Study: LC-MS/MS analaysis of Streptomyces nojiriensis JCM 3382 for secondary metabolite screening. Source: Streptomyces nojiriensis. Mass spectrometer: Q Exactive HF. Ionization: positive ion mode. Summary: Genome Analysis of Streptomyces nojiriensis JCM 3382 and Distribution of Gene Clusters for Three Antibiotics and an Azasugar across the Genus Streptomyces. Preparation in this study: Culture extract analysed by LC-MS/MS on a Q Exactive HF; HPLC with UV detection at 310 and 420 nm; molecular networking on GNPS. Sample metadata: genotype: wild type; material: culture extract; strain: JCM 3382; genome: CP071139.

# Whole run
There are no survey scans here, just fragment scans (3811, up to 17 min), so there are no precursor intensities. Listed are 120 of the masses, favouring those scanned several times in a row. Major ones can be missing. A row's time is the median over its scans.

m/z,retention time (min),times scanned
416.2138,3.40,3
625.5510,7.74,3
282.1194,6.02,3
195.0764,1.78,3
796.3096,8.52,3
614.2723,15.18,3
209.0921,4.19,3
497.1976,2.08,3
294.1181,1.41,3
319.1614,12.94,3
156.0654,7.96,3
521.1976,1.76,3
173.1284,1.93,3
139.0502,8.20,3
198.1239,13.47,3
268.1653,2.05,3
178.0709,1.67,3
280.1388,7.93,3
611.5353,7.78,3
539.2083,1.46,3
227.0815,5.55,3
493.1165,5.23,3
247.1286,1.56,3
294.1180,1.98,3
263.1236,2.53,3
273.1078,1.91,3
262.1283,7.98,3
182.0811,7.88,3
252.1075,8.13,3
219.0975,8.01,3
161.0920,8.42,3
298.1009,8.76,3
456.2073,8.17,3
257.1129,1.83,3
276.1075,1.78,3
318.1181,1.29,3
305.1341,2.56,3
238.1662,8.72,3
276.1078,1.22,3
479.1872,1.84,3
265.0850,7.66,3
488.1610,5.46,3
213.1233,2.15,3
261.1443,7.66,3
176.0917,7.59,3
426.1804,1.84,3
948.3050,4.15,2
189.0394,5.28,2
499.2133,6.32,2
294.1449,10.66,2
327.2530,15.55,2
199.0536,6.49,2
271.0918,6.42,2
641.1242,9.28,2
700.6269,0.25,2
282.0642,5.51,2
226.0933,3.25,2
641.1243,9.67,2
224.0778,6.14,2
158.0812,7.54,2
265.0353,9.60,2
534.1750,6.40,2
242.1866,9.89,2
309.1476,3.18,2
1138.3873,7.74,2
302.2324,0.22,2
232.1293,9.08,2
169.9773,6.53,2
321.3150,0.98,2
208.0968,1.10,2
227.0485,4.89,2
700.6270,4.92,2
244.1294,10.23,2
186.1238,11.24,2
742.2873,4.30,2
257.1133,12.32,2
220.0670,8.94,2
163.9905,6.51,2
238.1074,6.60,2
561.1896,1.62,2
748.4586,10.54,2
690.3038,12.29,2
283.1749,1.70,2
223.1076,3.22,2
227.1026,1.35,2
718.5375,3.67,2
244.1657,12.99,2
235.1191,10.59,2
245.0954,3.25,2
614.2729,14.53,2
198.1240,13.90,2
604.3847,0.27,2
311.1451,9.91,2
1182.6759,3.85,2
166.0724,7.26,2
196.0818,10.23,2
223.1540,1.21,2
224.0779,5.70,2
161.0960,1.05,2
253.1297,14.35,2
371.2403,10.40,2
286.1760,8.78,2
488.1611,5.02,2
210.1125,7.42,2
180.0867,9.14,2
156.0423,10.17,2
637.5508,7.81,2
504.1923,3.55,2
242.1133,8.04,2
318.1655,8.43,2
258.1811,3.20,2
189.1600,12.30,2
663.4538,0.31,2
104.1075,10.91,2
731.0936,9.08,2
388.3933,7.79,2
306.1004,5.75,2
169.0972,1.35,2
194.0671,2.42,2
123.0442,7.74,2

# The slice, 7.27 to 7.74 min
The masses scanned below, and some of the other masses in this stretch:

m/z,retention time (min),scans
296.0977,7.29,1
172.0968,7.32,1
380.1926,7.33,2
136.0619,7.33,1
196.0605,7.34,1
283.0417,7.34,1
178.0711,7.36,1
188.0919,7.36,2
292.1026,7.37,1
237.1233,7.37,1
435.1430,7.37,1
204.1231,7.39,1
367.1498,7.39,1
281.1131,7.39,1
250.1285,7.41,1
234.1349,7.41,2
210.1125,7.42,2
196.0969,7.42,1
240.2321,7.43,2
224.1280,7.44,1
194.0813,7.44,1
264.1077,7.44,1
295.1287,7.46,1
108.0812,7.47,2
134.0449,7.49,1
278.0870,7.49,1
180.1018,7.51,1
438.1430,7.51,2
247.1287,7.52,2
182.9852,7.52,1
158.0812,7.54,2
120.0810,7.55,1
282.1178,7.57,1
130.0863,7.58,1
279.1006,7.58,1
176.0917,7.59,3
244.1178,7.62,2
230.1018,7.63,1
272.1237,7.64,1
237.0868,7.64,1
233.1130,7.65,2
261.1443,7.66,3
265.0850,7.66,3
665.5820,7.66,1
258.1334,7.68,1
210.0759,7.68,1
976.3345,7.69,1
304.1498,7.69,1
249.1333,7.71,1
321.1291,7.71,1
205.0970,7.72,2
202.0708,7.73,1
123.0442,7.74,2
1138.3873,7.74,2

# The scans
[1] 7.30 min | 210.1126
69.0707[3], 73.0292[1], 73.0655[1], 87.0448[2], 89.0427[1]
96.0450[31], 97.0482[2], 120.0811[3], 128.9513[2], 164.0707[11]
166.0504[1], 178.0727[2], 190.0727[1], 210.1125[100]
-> C11H16NO3+; most likely C11H15NO3 as [M+H]+. No structure assigned.
Fragment ions:
- 69.0707 C5H9+
- 73.0292 C3H5O2+
- 73.0655 C4H9O+
- 87.0448 C4H7O2+
- 96.0450 C5H6NO+
- 120.0811 C8H10N+ (loss of C3H6O3)
- 164.0707 C9H10NO2+ (loss of C2H6O)
- 166.0504 C8H8NO3+ (loss of C3H8)
- 210.1125 C11H16NO3+ precursor

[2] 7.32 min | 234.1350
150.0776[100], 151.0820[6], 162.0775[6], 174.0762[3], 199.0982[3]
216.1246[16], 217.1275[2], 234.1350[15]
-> C11H16N5O+; most likely C11H15N5O as [M+H]+. No structure assigned. Likely class: Imidazopyrimidines.
Fragment ions:
- 150.0776 C6H8N5+ (loss of C5H8O)
- 162.0775 C7H8N5+ (loss of C4H8O)
- 216.1246 C11H14N5+ (loss of H2O)
- 234.1350 C11H16N5O+ precursor

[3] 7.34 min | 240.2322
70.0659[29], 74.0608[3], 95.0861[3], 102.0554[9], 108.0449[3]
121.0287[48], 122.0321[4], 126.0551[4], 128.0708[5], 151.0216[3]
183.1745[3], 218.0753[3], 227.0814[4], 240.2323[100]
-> Ion formula probably C15H30NO+. A better scan would help confirm this.

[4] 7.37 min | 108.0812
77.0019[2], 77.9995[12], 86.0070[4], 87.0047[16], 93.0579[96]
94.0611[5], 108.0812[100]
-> Likely N-Methylaniline, CNc1ccccc1 or a close isomer (C7H9N, [M+H]+). Likely class: Organonitrogen compounds.
Candidates for C7H9N [M+H]+, with the chance of each:
- N-Methylaniline, CNc1ccccc1 (46%)
- something else (54%)
Fragment ions:
- 93.0579 C6H7N+•
- 108.0812 C7H10N+ precursor

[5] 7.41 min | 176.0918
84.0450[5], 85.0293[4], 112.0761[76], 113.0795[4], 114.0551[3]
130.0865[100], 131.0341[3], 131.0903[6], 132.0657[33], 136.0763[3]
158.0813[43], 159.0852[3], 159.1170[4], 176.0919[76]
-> C7H13NO4, [M+H]+, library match (level 2). SMILES CCNC(CCC(=O)O)C(=O)O.
Fragment ions:
- 84.0450 C4H6NO+ (loss of C3H8O3)
- 85.0293 C4H5O2+ (loss of C3H9NO2)
- 112.0761 C6H10NO+ (loss of CH2O2 + H2O)
- 130.0865 C6H12NO2+ (loss of CH2O2)
- 131.0341 C5H7O4+ (loss of C2H7N)
- 158.0813 C7H12NO3+ (loss of H2O)
- 176.0919 C7H14NO4+ precursor

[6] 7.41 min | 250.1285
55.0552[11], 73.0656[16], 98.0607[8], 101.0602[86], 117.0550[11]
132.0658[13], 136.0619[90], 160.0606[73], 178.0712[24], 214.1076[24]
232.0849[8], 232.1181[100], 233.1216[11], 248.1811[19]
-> C10H20NO6+; most likely C10H19NO6 as [M+H]+. No structure assigned.
Fragment ions:
- 55.0552 C4H7+
- 73.0656 C4H9O+
- 98.0607 C5H8NO+
- 101.0602 C5H9O2+
- 117.0550 C5H9O3+
- 132.0658 C5H10NO3+
- 160.0606 C6H10NO4+ (loss of C4H10O2)
- 178.0712 C6H12NO5+ (loss of C4H8O)
- 214.1076 C10H16NO4+ (loss of 2 H2O)
- 232.1181 C10H18NO5+ (loss of H2O)

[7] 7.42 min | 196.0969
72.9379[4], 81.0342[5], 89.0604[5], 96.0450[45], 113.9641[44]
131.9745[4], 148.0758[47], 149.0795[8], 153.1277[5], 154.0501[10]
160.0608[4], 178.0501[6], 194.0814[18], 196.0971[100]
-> C10H14NO3+; most likely C10H13NO3 as [M+H]+. No structure assigned.
Fragment ions:
- 81.0342 C5H5O+
- 89.0604 C4H9O2+
- 96.0450 C5H6NO+
- 148.0758 C9H10NO+ (loss of CH4O2)
- 154.0501 C7H8NO3+ (loss of C3H6)
- 196.0971 C10H14NO3+ precursor

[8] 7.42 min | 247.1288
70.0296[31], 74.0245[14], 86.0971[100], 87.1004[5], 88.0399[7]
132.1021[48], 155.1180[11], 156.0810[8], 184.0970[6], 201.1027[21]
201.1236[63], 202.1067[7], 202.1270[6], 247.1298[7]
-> C10H19N2O5+; most likely C10H18N2O5 as [M+H]+. No structure assigned.
Candidates for C10H18N2O5 [M+H]+, with the chance of each:
- beta-Aspartylleucine, CC(C)CC(NC(=O)CC(N)C(=O)O)C(=O)O (43%)
- Asp-Ile, CCC(C)C(NC(=O)C(N)CC(=O)O)C(=O)O (3%)
- something else (54%)
Fragment ions:
- 70.0296 C3H4NO+
- 74.0245 C2H4NO2+
- 86.0971 C5H12N+
- 88.0399 C3H6NO2+
- 132.1021 C6H14NO2+
- 155.1180 C8H15N2O+ (loss of C2H4O4)
- 184.0970 C9H14NO3+ (loss of CH5NO2)
- 201.1236 C9H17N2O3+ (loss of CH2O2)
- 247.1298 C10H19N2O5+ precursor

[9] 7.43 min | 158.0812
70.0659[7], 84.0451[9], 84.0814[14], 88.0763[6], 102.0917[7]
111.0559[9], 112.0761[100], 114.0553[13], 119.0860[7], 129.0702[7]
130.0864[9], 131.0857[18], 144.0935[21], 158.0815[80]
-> The ion is C7H12NO3+. Likely class: Carboxylic acids and derivatives.
Fragment ions:
- 70.0659 C4H8N+ (loss of C3H4O3)
- 84.0451 C4H6NO+ (loss of C3H6O2)
- 84.0814 C5H10N+ (loss of C2H2O3)
- 88.0763 C4H10NO+ (loss of C3H2O2)
- 102.0917 C5H12NO+ (loss of C2O2)
- 112.0761 C6H10NO+ (loss of CH2O2)
- 114.0553 C5H8NO2+ (loss of C2H4O)
- 130.0864 C6H12NO2+ (loss of CO)
- 158.0815 C7H12NO3+ precursor

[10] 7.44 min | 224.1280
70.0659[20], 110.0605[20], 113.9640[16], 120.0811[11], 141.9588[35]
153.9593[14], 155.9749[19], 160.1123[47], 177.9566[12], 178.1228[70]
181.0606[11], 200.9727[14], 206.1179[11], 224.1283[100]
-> The ion is C12H18NO3+.
Fragment ions:
- 70.0659 C4H8N+
- 110.0605 C6H8NO+
- 120.0811 C8H10N+
- 160.1123 C11H14N+ (loss of CH2O2 + H2O)
- 178.1228 C11H16NO+ (loss of CH2O2)
- 206.1179 C12H16NO2+ (loss of H2O)
- 224.1283 C12H18NO3+ precursor

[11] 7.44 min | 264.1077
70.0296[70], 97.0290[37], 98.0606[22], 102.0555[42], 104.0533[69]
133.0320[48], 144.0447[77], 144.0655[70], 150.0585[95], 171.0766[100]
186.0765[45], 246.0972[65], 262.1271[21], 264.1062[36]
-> Ion formula probably C10H18NO7+.
Fragment ions:
- 70.0296 C3H4NO+
- 97.0290 C5H5O2+
- 98.0606 C5H8NO+
- 102.0555 C4H8NO2+
- 144.0447 C9H6NO+
- 144.0655 C6H10NO3+
- 186.0765 C8H12NO4+ (loss of C2H6O3)
- 246.0972 C10H16NO6+ (loss of H2O)
- 264.1062 C10H18NO7+ precursor

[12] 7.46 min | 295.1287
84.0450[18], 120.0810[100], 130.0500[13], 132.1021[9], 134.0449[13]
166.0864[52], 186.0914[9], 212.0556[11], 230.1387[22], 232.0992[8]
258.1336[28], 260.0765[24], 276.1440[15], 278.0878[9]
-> Tentatively Glutamylphenylalanine, NC(CCC(=O)NC(Cc1ccccc1)C(=O)O)C(=O)O (C14H18N2O5, [M+H]+). Likely class: Carboxylic acids and derivatives.
Candidates for C14H18N2O5 [M+H]+, with the chance of each:
- Glutamylphenylalanine, NC(CCC(=O)NC(Cc1ccccc1)C(=O)O)C(=O)O (58%)
- something else (42%)
Fragment ions:
- 84.0450 C4H6NO+
- 120.0810 C8H10N+
- 130.0500 C5H8NO3+
- 132.1021 C6H14NO2+
- 134.0449 C4H8NO4+
- 166.0864 C9H12NO2+
- 186.0914 C12H12NO+
- 212.0556 C9H10NO5+ (loss of C5H9N)

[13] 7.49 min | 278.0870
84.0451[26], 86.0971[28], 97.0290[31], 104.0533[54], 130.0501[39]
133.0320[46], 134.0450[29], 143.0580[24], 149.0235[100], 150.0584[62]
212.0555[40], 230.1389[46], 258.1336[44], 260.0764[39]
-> Ion formula probably C10H16NO8+.
Fragment ions:
- 84.0451 C4H6NO+
- 86.0971 C5H12N+
- 97.0290 C5H5O2+
- 130.0501 C5H8NO3+
- 134.0450 C4H8NO4+
- 149.0235 C8H5O3+
- 212.0555 C9H10NO5+
- 260.0764 C10H14NO7+ (loss of H2O)

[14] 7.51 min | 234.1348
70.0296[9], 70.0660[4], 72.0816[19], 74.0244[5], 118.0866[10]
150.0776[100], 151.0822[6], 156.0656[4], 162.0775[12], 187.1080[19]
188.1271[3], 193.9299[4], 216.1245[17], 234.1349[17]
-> Ion formula probably C11H16N5O+. This spectrum alone may not be enough to confirm it.
Candidates for C11H15N5O [M+H]+, with the chance of each:
- 2-methyl-4-[(9-methylpurin-6-yl)amino]but-2-en-1-ol, CC(=CCNc1ncnc2c1ncn2C)CO (23%)
- 2-methyl-4-[(7-methylpurin-6-yl)amino]but-2-en-1-ol, CC(=CCNc1ncnc2ncn(C)c12)CO (3%)
- CC(=CCNc1ncn(C)c2ncnc1-2)CO (in silico) (3%)
- something else (71%)
Fragment ions:
- 70.0296 C3H4NO+
- 72.0816 C4H10N+
- 150.0776 C6H8N5+ (loss of C5H8O)
- 162.0775 C7H8N5+ (loss of C4H8O)
- 216.1245 C11H14N5+ (loss of H2O)
- 234.1349 C11H16N5O+ precursor

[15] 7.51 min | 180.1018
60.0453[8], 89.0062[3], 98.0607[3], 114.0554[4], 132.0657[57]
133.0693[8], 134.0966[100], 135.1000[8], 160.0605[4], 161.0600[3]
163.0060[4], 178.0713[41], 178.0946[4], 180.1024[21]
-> C10H14NO2+; most likely C10H13NO2 as [M+H]+. No structure assigned.
Candidates for C10H13NO2 [M+H]+, with the chance of each:
- N-Methylphenylalanine, CNC(Cc1ccccc1)C(=O)O (20%)
- CC(N)(Cc1ccccc1)C(=O)O (4%)
- something else (76%)
Fragment ions:
- 60.0453 C2H6NO+
- 134.0966 C9H12N+ (loss of CH2O2)
- 180.1024 C10H14NO2+ precursor

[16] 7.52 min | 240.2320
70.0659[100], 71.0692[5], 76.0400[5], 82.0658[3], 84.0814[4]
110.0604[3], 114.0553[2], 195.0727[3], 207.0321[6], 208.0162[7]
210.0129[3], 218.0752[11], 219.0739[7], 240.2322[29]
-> C15H30NO+; most likely C15H29NO as [M+H]+. No structure assigned.
Fragment ions:
- 70.0659 C4H8N+
- 240.2322 C15H30NO+ precursor

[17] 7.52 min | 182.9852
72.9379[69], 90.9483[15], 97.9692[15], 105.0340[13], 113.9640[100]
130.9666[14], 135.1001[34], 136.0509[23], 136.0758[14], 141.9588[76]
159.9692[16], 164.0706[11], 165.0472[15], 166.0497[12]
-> Unassigned.

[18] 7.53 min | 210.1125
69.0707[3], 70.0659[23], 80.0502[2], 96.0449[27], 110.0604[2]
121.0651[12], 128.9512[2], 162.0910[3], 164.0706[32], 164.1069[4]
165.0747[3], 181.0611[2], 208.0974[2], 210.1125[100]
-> C11H16NO3+; most likely C11H15NO3 as [M+H]+. No structure assigned.
Fragment ions:
- 69.0707 C5H9+
- 70.0659 C4H8N+
- 80.0502 C5H6N+
- 96.0449 C5H6NO+
- 110.0604 C6H8NO+
- 121.0651 C8H9O+ (loss of C3H7NO2)
- 162.0910 C10H12NO+ (loss of CH4O2)
- 164.0706 C9H10NO2+ (loss of C2H6O)
- 164.1069 C10H14NO+ (loss of CH2O2)
- 210.1125 C11H16NO3+ precursor

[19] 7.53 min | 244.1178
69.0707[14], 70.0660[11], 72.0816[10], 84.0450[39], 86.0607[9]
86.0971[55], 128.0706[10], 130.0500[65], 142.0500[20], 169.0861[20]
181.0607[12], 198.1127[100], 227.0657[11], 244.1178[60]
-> The ion is C11H18NO5+. Likely class: Carboxylic acids and derivatives.
Fragment ions:
- 69.0707 C5H9+
- 70.0660 C4H8N+
- 72.0816 C4H10N+
- 84.0450 C4H6NO+
- 86.0607 C4H8NO+
- 86.0971 C5H12N+
- 128.0706 C6H10NO2+
- 130.0500 C5H8NO3+
- 142.0500 C6H8NO3+
- 169.0861 C9H13O3+ (loss of C2H5NO2)
- 198.1127 C10H16NO3+ (loss of CH2O2)
- 244.1178 C11H18NO5+ precursor

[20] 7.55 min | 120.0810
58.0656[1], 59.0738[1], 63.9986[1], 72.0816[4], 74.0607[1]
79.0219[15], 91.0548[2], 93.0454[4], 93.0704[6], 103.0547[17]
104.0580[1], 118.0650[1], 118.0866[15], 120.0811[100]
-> The ion is C8H10N+.

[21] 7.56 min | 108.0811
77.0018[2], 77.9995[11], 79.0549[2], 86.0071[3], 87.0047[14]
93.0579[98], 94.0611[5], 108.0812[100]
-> Likely N-Methylaniline, CNc1ccccc1 or a close isomer (C7H9N, [M+H]+). Likely class: Organonitrogen compounds.
Candidates for C7H9N [M+H]+, with the chance of each:
- N-Methylaniline, CNc1ccccc1 (46%)
- something else (54%)
Fragment ions:
- 93.0579 C6H7N+•
- 108.0812 C7H10N+ precursor

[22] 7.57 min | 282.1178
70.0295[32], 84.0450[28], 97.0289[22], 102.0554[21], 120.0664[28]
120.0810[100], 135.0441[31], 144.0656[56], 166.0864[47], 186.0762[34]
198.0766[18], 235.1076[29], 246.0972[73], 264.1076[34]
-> Mass differences fit H2O to 264.1076, 2 H2O to 246.0972, C6H10O5 to 120.0664, C6H12O6 to 102.0554. Small ions: 144.0656 C6H10NO3+, 120.0810 C8H10N+, 102.0554 C4H8NO2+, 97.0289 C5H5O2+, 84.0450 C4H6NO+. Often a marker: 120.0810 (phenylalanine immonium), 84.0450 (glutamate or glutamine fragment); isomers are possible.

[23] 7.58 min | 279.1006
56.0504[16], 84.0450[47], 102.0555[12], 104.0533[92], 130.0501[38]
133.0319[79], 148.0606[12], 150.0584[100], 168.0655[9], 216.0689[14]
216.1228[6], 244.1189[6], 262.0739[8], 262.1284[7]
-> Putatively gamma-Glutamylmethionine (C10H18N2O5S, [M+H]+): CSCCC(N=C(O)CCC(N)C(=O)O)C(=O)O. Compound class: Organic acids and derivatives > Carboxylic acids and derivatives.
Fragment ions:
- 56.0504 C3H6N+
- 84.0450 C4H6NO+
- 102.0555 C4H8NO2+ (piece *CCC(N)C(=O)O)
- 104.0533 C4H10NS+
- 130.0501 C5H8NO3+
- 133.0319 C5H9O2S+ (piece *C(CCSC)C(=O)O)
- 150.0584 C5H12NO2S+
- 168.0655 C8H10NO3+
- 216.0689 C9H14NO3S+ (loss of CH5NO2)

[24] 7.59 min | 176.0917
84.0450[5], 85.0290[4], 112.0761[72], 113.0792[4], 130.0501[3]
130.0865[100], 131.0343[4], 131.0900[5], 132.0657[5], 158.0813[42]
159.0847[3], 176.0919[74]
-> Level 2: C7H13NO4 | [M+H]+ | CCNC(CCC(=O)O)C(=O)O.
Fragment ions:
- 84.0450 C4H6NO+ (loss of C3H8O3)
- 85.0290 C4H5O2+ (loss of C3H9NO2)
- 112.0761 C6H10NO+ (loss of CH2O2 + H2O)
- 130.0501 C5H8NO3+ (loss of C2H6O)
- 130.0865 C6H12NO2+ (loss of CH2O2)
- 131.0343 C5H7O4+ (loss of C2H7N)
- 158.0813 C7H12NO3+ (loss of H2O)
- 176.0919 C7H14NO4+ precursor

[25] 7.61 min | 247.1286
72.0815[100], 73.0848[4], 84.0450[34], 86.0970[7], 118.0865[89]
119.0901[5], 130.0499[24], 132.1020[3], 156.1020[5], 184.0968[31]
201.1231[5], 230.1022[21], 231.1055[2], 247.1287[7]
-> [M+H]+ of C10H18N2O5, probably gamma-glutamylvaline, CC(C)C(NC(=O)CCC(N)C(=O)O)C(=O)O. Likely class: Carboxylic acids and derivatives.
Candidates for C10H18N2O5 [M+H]+, with the chance of each:
- gamma-glutamylvaline, CC(C)C(NC(=O)CCC(N)C(=O)O)C(=O)O (70%)
- 2-amino-5-[[(1S)-1-carboxybutyl]amino]-5-oxopentanoic acid, CCCC(NC(=O)CCC(N)C(=O)O)C(=O)O (4%)
- something else (26%)
Fragment ions:
- 72.0815 C4H10N+ valine immonium
- 84.0450 C4H6NO+
- 86.0970 C5H12N+
- 118.0865 C5H12NO2+ (piece *NC(C(=O)O)C(C)C)
- 130.0499 C5H8NO3+ (piece *C(=O)CCC(N)C(=O)O)
- 156.1020 C8H14NO2+ (loss of C2H5NO3)
- 184.0968 C9H14NO3+ (loss of CH5NO2)
- 201.1231 C9H17N2O3+ (loss of CH2O2)
- 230.1022 C10H16NO5+ (loss of NH3)
- 247.1287 C10H19N2O5+ precursor

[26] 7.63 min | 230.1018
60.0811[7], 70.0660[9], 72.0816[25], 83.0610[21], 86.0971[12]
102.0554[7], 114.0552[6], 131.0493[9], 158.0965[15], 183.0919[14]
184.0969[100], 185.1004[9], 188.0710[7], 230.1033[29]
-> Ion formula probably C10H16NO5+. This spectrum alone may not be enough to confirm it.
Candidates for C10H15NO5 [M+H]+, with the chance of each:
- CC(C)C(C(=O)O)N1C(=O)CCC1C(=O)O (in silico) (10%)
- CC(C)C(C(=O)O)N1CC(C(=O)O)CC1=O (3%)
- something else (87%)
Fragment ions:
- 60.0811 C3H10N+
- 70.0660 C4H8N+
- 72.0816 C4H10N+
- 86.0971 C5H12N+
- 102.0554 C4H8NO2+
- 114.0552 C5H8NO2+
- 131.0493 C9H7O+
- 184.0969 C9H14NO3+ (loss of CH2O2)

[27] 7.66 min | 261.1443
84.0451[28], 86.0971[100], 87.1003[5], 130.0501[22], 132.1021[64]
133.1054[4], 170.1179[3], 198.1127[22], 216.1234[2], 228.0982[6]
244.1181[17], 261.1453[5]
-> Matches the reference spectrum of gamma-Glutamylleucine. Formula C11H20N2O5, ion [M+H]+, structure CC(C)CC(NC(=O)CCC(N)C(=O)O)C(=O)O. Isomers are not excluded. (Carboxylic acids and derivatives).
Fragment ions:
- 84.0451 C4H6NO+
- 86.0971 C5H12N+
- 130.0501 C5H8NO3+
- 132.1021 C6H14NO2+
- 170.1179 C9H16NO2+ (loss of C2H5NO3)
- 198.1127 C10H16NO3+ (loss of CH5NO2)
- 244.1181 C11H18NO5+ (loss of NH3)
- 261.1453 C11H21N2O5+ precursor

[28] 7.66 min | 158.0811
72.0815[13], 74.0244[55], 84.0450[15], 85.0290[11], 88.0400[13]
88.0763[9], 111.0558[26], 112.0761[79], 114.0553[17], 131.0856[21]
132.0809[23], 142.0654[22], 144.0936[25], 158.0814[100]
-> The ion is C7H12NO3+. Likely class: Carboxylic acids and derivatives.
Candidates for C7H13NO4 [M+H-H2O]+, with the chance of each:
- 2-aminoheptanedioic acid, NC(CCCCC(=O)O)C(=O)O (24%)
- something else (76%)
Fragment ions:
- 72.0815 C4H10N+ (loss of C3H2O3)
- 74.0244 C2H4NO2+ (loss of C5H8O)
- 84.0450 C4H6NO+ (loss of C3H6O2)
- 85.0290 C4H5O2+ (loss of C3H7NO)
- 88.0400 C3H6NO2+ (loss of C4H6O)
- 88.0763 C4H10NO+ (loss of C3H2O2)
- 112.0761 C6H10NO+ (loss of CH2O2)
- 114.0553 C5H8NO2+ (loss of C2H4O)
- 158.0814 C7H12NO3+ precursor

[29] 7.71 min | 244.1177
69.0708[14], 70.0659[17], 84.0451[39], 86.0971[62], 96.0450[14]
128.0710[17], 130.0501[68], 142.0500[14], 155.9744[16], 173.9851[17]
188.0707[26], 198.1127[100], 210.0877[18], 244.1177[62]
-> Elutes with scan 27, and together they fit one molecule, C11H20N2O5, as [M+H]+ there and [M+H-NH3]+ here. The ion is then C11H18NO5+.
Fragment ions:
- 69.0708 C5H9+
- 70.0659 C4H8N+
- 84.0451 C4H6NO+
- 86.0971 C5H12N+
- 96.0450 C5H6NO+
- 128.0710 C6H10NO2+
- 130.0501 C5H8NO3+
- 142.0500 C6H8NO3+
- 198.1127 C10H16NO3+ (loss of CH2O2)
- 244.1177 C11H18NO5+ precursor

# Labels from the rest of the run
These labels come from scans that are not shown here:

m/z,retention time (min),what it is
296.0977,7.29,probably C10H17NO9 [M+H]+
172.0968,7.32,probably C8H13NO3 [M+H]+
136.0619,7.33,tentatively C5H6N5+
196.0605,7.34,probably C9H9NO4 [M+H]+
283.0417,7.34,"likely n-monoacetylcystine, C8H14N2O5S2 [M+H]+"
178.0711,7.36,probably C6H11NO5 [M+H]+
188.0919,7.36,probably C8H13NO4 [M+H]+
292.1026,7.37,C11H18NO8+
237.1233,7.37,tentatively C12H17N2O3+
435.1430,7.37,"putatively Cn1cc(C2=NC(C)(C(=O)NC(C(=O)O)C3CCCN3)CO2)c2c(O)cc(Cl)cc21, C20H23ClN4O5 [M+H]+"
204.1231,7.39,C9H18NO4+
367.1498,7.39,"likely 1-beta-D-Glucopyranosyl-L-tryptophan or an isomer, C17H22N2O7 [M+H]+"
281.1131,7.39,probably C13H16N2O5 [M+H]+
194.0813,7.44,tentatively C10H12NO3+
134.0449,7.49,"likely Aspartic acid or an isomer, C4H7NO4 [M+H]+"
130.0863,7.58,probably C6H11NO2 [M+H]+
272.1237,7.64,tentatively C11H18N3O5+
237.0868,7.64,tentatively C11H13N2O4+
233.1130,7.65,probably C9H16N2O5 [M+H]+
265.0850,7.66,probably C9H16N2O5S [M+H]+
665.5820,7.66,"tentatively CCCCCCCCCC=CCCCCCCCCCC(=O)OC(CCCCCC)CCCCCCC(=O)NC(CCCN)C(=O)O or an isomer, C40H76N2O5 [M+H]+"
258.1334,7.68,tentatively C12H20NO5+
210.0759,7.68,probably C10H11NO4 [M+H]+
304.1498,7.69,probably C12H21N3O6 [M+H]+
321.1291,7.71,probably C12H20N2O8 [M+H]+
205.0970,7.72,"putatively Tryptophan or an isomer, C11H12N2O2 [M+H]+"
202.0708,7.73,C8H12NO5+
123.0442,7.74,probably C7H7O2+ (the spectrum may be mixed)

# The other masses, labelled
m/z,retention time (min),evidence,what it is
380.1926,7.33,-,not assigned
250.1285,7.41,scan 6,probably C10H19NO6 [M+H]+
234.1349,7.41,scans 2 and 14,probably C11H15N5O [M+H]+
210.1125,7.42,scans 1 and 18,probably C11H15NO3 [M+H]+
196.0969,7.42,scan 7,probably C10H13NO3 [M+H]+
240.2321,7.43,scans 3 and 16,probably C15H29NO [M+H]+
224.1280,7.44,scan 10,C12H18NO3+
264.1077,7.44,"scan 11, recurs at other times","tentatively C10H18NO7+ (perhaps background, or a peak's tail)"
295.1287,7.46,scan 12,"tentatively Glutamylphenylalanine, C14H18N2O5 [M+H]+"
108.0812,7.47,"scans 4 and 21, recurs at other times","likely N-Methylaniline or an isomer, C7H9N [M+H]+ (perhaps background, or a peak's tail)"
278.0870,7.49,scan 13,tentatively C10H16NO8+
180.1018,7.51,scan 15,probably C10H13NO2 [M+H]+
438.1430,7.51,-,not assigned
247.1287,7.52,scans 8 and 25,"likely gamma-glutamylvaline, C10H18N2O5 [M+H]+"
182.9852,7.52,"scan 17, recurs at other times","not assigned (perhaps background, or a peak's tail)"
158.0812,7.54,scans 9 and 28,C7H12NO3+
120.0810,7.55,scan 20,probably C8H10N+
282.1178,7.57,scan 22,not assigned
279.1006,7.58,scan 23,"putatively gamma-Glutamylmethionine, C10H18N2O5S [M+H]+"
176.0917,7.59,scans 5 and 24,"putatively CCNC(CCC(=O)O)C(=O)O, C7H13NO4 [M+H]+"
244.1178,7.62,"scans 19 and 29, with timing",probably [M+H-NH3]+ of the molecule that gives 261.1443 (putatively gamma-Glutamylleucine or an isomer)
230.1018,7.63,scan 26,tentatively C10H16NO5+
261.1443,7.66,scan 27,"putatively gamma-Glutamylleucine or an isomer, C11H20N2O5 [M+H]+"
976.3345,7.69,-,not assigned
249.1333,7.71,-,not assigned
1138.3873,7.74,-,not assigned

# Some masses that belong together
- At 7.66 min, 2 masses probably come from one molecule, putatively gamma-Glutamylleucine or an isomer (C11H20N2O5): 261.1443 [M+H]+ and 244.1178 [M+H-NH3]+.